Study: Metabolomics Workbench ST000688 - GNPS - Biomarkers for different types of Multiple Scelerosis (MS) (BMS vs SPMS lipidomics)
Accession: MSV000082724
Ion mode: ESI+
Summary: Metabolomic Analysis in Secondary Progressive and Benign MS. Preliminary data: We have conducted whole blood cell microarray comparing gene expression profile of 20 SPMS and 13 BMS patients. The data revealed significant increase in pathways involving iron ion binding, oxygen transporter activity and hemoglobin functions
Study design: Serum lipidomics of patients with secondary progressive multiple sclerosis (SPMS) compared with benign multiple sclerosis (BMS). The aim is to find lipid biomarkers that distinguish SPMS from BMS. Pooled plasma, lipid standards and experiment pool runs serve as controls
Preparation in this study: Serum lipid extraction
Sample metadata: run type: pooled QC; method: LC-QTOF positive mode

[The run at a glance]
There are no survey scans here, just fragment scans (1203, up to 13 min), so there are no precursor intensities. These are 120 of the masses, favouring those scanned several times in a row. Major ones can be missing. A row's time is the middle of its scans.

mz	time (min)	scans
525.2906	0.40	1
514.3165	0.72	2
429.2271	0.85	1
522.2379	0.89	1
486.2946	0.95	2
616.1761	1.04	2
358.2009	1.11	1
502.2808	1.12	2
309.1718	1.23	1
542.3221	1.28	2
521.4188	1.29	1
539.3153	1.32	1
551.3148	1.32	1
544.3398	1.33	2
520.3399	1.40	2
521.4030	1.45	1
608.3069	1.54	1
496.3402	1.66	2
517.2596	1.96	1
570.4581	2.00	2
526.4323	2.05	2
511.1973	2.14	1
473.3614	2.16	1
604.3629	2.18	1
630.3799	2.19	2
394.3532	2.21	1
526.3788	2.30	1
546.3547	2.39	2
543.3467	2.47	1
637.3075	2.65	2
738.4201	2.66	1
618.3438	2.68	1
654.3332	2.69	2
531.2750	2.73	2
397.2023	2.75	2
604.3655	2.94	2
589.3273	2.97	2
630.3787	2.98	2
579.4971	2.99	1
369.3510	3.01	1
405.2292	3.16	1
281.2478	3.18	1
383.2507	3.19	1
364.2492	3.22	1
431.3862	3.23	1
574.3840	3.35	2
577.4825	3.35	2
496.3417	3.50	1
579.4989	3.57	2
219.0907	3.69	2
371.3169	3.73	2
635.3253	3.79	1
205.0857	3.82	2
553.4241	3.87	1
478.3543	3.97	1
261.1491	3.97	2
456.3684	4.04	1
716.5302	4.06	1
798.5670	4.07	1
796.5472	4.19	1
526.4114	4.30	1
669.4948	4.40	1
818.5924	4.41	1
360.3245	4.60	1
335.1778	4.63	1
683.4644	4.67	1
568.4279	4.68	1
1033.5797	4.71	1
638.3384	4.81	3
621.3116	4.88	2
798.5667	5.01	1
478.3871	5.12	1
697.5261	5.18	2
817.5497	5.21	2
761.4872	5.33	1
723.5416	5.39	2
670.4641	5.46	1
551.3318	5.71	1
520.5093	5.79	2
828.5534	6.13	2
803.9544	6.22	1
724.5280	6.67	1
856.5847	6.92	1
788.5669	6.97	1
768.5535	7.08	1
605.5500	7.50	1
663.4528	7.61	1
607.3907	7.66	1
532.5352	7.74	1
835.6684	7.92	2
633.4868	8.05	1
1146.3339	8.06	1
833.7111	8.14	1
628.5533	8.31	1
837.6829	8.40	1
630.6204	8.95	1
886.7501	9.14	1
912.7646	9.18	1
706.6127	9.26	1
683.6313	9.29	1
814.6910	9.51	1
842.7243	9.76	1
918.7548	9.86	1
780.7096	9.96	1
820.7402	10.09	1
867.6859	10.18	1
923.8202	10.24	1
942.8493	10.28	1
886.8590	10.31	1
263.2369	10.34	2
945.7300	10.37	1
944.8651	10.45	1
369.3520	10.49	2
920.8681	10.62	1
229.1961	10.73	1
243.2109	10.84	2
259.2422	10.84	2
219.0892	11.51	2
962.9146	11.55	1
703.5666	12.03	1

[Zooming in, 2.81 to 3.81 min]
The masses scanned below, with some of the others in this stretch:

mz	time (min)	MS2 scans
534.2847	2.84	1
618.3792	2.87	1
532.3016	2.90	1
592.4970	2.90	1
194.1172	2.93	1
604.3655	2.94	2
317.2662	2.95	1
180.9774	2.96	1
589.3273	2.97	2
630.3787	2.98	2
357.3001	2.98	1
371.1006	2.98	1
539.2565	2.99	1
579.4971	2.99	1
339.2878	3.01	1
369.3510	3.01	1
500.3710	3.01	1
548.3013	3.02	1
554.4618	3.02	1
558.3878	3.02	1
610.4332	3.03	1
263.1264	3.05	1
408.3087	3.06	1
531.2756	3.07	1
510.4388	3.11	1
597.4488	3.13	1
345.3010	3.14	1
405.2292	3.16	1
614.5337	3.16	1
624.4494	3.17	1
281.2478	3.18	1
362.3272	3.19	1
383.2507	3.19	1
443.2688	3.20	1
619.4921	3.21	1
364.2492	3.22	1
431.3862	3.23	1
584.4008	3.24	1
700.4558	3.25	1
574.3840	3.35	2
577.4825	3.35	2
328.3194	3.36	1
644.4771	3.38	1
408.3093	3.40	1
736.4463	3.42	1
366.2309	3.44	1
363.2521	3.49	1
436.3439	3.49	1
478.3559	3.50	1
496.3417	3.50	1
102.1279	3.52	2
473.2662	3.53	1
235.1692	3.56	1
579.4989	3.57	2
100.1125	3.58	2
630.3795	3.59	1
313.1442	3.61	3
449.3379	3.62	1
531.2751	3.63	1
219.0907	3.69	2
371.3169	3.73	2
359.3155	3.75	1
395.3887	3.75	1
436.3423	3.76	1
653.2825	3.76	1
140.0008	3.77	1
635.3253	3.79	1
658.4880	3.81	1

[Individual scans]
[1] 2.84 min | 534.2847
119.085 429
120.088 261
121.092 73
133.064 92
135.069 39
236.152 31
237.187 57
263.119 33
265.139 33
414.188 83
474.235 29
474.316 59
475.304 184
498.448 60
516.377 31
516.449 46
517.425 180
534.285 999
By mass alone: 119.085 C9H11+.

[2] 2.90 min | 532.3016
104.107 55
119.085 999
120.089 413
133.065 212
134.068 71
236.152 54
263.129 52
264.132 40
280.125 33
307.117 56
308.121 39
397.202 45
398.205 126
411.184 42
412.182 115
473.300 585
By mass alone: 119.085 C9H11+, 104.107 C5H14NO+.

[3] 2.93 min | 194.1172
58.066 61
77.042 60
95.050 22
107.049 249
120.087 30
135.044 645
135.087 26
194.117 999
[M]+ of C11H16NO2; a weak lead is (4-carboxyphenyl)methyl-trimethylazanium, C[N+](C)(C)Cc1ccc(C(=O)O)cc1 or something close to it.
Assigned peaks:
  58.066 C3H8N+
  107.049 C7H7O+ loss of C4H9NO
  135.044 C8H7O2+ loss of C3H9N
  194.117 C11H16NO2+ precursor
Chance of each structure for C11H16NO2 [M]+:
  (4-carboxyphenyl)methyl-trimethylazanium, C[N+](C)(C)Cc1ccc(C(=O)O)cc1, p=34%
  (3-carboxyphenyl)methyl-trimethylazanium, C[N+](C)(C)Cc1cccc(C(=O)O)c1, p=6%
  not listed, p=60%

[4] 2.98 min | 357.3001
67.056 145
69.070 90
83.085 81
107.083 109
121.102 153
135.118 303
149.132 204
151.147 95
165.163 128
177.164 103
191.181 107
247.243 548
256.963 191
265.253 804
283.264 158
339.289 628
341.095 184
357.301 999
C21H40O4, [M+H]+: MG 18:1 or an isomer (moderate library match).
Assigned peaks:
  69.070 C5H9+
  83.085 C6H11+
  121.102 C9H13+
  149.132 C11H17+
  151.147 C11H19+
  165.163 C12H21+
  177.164 C13H21+
  191.181 C14H23+
  247.243 C18H31+
  265.253 C18H33O+ loss of C3H8O3
  283.264 C18H35O2+ loss of C3H6O2
  339.289 C21H39O3+ loss of H2O
  357.301 C21H41O4+ precursor

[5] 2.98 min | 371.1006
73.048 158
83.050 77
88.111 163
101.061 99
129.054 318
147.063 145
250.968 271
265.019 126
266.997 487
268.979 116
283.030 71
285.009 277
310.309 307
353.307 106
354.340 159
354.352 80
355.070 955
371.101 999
Likely siloxane background ion.

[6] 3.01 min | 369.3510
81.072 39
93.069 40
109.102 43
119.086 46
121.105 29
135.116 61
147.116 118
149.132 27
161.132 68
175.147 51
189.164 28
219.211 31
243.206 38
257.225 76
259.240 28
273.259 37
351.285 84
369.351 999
Composition C27H45+; not identified further.
Assigned peaks:
  93.069 C7H9+
  119.086 C9H11+
  135.116 C10H15+
  147.116 C11H15+
  149.132 C11H17+
  161.132 C12H17+
  175.147 C13H19+
  189.164 C14H21+
  219.211 C16H27+
  257.225 C19H29+
  273.259 C20H33+ loss of C7H12
  369.351 C27H45+ precursor
Chance of each structure:
  CC(C)CCCC(C)C1CCC2C1(C)CCC1C3(C)CCC(O)CC3CCC12O as [M+H-2H2O]+, p=9%
  CC(C)CCCC(C)C1CCC2C3C=CC4=CCCCC4(C)C3CCC12C as [M+H]+, p=6%
  CC(C)CCCC(C)C1(O)CCC2C3CCC4CC(O)CCC4(C)C3CCC21C as [M+H-2H2O]+, p=4%
  Cholesterol, CC(C)CCCC(C)C1CCC2C3CC=C4CC(O)CCC4(C)C3CCC12C as [M+H-H2O]+, p=4%
  not listed, p=77%

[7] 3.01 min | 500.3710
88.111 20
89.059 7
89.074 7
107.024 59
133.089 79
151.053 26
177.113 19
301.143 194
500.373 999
Tentative composition C29H51NNaO4+. This ion alone may not settle the call.
Assigned peaks:
  133.089 C9H11N+•
  151.053 C12H7+
  301.143 C16H22NaO4+
  500.373 C29H51NNaO4+ precursor

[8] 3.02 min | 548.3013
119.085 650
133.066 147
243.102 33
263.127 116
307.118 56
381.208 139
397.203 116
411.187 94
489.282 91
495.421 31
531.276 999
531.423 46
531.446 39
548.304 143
C33H42NO6+; most likely C33H38O6 as [M+NH4]+. No structure assigned.
Assigned peaks:
  119.085 C9H11+
  263.127 C15H19O4+
  307.118 C16H19O6+
  381.208 C24H29O4+
  397.203 C24H29O5+
  531.276 C33H39O6+ loss of NH3
  548.304 C33H42NO6+ precursor

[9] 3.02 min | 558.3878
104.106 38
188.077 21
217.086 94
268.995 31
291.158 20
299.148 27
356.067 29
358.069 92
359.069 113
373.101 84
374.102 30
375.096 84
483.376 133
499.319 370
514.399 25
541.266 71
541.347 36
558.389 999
Tentative composition C28H58NNaO6P+. This ion alone may not settle the call.

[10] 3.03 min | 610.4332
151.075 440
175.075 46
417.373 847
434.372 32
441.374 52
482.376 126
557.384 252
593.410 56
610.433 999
C34H60NO8+; most likely C34H56O8 as [M+NH4]+. No structure assigned.
Assigned peaks:
  151.075 C9H11O2+
  175.075 C11H11O2+
  417.373 C28H49O2+
  441.374 C30H49O2+
  482.376 C32H50O3+•
  557.384 C34H53O6+ loss of 2 H2O + NH3
  610.433 C34H60NO8+ precursor
Chance of each structure for C34H56O8 [M+NH4]+:
  Cc1c(OC2OC(C(=O)O)C(O)C(O)C2O)cc2c(c1C)OC(C)(CCCC(C)CCCC(C)CCCC(C)C)CC2 (in silico), p=19%
  not listed, p=81%

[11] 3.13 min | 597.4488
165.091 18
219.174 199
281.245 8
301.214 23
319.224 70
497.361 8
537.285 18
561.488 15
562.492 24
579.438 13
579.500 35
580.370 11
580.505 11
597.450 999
Tentative composition C36H62NaO5+. This ion alone may not settle the call.
Assigned peaks:
  165.091 C10H13O2+
  219.174 C15H23O+
  281.245 C16H34NaO2+
  301.214 C18H30NaO2+
  579.438 C36H60NaO4+ loss of H2O
  597.450 C36H62NaO5+ precursor

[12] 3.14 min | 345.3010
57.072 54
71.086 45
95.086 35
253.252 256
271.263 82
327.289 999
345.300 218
Composition C20H41O4+; not identified further. Likely class: Glycerolipids.
Assigned peaks:
  71.086 C5H11+
  253.252 C17H33O+ loss of C3H8O3
  271.263 C17H35O2+ loss of C3H6O2
  327.289 C20H39O3+ loss of H2O
  345.300 C20H41O4+ precursor

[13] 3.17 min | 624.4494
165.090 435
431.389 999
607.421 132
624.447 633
C35H62NO8+; most likely C35H58O8 as [M+NH4]+. No structure assigned.
Assigned peaks:
  165.090 C10H13O2+
  431.389 C29H51O2+
  607.421 C35H59O8+ loss of NH3
  624.447 C35H62NO8+ precursor
Chance of each structure for C35H58O8 [M+NH4]+:
  Cc1c(C)c2c(c(C)c1OC1OC(C(=O)O)C(O)C(O)C1O)CCC(C)(CCCC(C)CCCC(C)CCCC(C)C)O2 (in silico), p=23%
  not listed, p=77%

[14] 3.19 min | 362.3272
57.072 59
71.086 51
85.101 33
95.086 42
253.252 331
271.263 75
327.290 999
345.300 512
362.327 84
Likely the lipid MG 17:0 (C20H40O4, [M+NH4]+).
Assigned peaks:
  71.086 C5H11+
  95.086 C7H11+
  253.252 C17H33O+
  271.263 C17H35O2+ loss of C3H9NO2
  327.290 C20H39O3+ loss of H2O + NH3
  345.300 C20H41O4+ loss of NH3
  362.327 C20H44NO4+ precursor

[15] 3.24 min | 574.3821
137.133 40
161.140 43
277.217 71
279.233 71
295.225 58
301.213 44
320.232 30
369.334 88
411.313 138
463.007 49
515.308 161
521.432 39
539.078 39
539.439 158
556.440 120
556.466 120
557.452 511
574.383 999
Tentative composition C28H58NNaO7P+. This scan alone may not settle the call.

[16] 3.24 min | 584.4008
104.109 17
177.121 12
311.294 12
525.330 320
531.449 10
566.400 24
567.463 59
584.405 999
Candidate ion formulas, none certain: C28H58NO11+, score 0.16.

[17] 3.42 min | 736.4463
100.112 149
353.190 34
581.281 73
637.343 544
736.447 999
Tentative composition C38H68NNaO9P+. This ion alone may not settle the call.
Assigned peaks:
  100.112 C6H14N+
  581.281 C28H47NaO9P+
  637.343 C32H55NaO9P+ loss of C6H13N
  736.447 C38H68NNaO9P+ precursor

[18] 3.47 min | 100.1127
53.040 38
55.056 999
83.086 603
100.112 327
Composition C6H14N+; not identified further. This scan alone may not settle the call. Much of the strong signal is not assigned to this ion.

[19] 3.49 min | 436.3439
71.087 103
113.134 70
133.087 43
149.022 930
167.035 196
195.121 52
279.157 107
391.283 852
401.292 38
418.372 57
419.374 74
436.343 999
Neutral losses: C2H7N to 391.283. By mass alone: 71.087 C5H11+.

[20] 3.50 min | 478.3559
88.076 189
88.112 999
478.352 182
By mass alone: 88.112 C5H14N+, 88.076 C4H10NO+. Candidate ion formulas, none certain: C25H52NO5S+, score 0.38.

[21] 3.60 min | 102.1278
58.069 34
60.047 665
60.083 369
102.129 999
Tentative composition C6H16N+.

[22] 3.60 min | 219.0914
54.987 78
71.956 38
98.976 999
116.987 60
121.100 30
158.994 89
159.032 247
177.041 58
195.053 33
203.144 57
Likely metal adduct ion.

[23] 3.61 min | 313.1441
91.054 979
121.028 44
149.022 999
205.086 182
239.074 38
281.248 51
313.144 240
[M+H]+ of C19H20O4; a weak lead is Benzyl butyl phthalate, CCCCOC(=O)c1ccccc1C(=O)OCc1ccccc1 or something close to it.
Assigned peaks:
  91.054 C7H7+
  121.028 C7H5O2+
  149.022 C8H5O3+
  205.086 C12H13O3+
  313.144 C19H21O4+ precursor

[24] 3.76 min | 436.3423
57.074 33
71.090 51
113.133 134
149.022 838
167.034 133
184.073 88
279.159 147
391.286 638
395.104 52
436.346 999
Neutral losses: C2H7N to 391.286. By mass alone: 113.133 C8H17+.

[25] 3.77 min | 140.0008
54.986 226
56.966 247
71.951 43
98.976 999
Likely inorganic or metal-containing ion.

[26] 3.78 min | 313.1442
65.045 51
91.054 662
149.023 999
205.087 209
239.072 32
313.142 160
[M+H]+ of C19H20O4; a weak lead is Benzyl butyl phthalate, CCCCOC(=O)c1ccccc1C(=O)OCc1ccccc1 or something close to it. Likely class: Benzene and substituted derivatives.
Assigned peaks:
  91.054 C7H7+
  149.023 C8H5O3+
  205.087 C12H13O3+
  313.142 C19H21O4+ precursor

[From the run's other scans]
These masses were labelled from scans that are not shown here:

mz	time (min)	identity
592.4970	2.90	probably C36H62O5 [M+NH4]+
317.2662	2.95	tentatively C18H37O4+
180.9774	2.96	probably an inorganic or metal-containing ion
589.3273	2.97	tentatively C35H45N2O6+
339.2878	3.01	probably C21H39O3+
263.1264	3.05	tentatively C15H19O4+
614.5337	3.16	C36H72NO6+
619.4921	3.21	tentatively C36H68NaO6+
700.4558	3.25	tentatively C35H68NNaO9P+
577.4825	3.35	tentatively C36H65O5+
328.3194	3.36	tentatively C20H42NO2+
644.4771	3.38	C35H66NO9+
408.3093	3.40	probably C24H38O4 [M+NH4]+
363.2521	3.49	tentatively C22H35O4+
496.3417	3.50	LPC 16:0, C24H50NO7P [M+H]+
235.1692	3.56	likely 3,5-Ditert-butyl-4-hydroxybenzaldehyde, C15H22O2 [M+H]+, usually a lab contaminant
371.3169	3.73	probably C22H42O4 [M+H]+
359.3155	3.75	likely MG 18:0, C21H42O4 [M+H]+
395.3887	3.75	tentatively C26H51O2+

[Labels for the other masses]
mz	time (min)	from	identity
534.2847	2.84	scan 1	unknown
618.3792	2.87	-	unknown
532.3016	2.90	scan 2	unknown
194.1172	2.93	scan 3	tentatively (4-carboxyphenyl)methyl-trimethylazanium or an isomer, C11H16NO2 [M]+, usually a lab contaminant
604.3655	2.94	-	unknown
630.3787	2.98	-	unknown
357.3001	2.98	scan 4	tentatively MG 18:1 or an isomer, C21H40O4 [M+H]+
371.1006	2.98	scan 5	probably a siloxane background ion
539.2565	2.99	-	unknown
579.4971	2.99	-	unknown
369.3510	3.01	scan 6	C27H45+
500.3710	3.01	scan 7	tentatively C29H51NNaO4+
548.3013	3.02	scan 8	probably C33H38O6 [M+NH4]+
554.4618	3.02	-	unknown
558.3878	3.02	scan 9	tentatively C28H58NNaO6P+
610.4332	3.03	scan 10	probably C34H56O8 [M+NH4]+
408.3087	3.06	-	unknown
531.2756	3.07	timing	probably [M+H]+ of the molecule that gives 548.3013 (C33H38O6)
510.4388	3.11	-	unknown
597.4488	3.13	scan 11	tentatively C36H62NaO5+
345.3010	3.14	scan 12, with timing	probably [M+H]+ of the molecule that gives 362.3272 (likely MG 17:0)
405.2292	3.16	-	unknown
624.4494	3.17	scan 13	probably C35H58O8 [M+NH4]+
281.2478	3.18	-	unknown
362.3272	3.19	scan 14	likely MG 17:0, C20H40O4 [M+NH4]+
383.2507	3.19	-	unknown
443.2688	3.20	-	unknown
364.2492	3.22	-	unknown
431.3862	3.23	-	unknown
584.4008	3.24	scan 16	unknown
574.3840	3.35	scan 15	tentatively C28H58NNaO7P+
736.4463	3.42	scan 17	tentatively C38H68NNaO9P+
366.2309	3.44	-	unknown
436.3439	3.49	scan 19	unknown
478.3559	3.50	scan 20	unknown
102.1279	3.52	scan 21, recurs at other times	tentatively C6H16N+ (perhaps background, or a peak's tail)
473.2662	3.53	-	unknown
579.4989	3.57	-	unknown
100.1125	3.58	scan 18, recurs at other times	probably C6H14N+ (the spectrum may be mixed) (perhaps background, or a peak's tail)
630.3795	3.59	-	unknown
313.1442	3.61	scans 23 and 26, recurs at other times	tentatively Benzyl butyl phthalate or an isomer, C19H20O4 [M+H]+, usually a lab contaminant (perhaps background, or a peak's tail)
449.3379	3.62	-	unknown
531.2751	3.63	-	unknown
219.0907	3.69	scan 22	probably a metal adduct ion
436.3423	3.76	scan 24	unknown
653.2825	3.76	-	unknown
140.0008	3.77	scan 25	probably an inorganic or metal-containing ion
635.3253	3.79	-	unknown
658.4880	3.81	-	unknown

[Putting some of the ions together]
- At 3.02 min, 2 masses probably come from one molecule, C33H38O6: 548.3013 [M+NH4]+ and 531.2756 [M+H]+.
- At 3.19 min, 2 masses probably come from one molecule, likely MG 17:0 (C20H40O4): 362.3272 [M+NH4]+ and 345.3010 [M+H]+.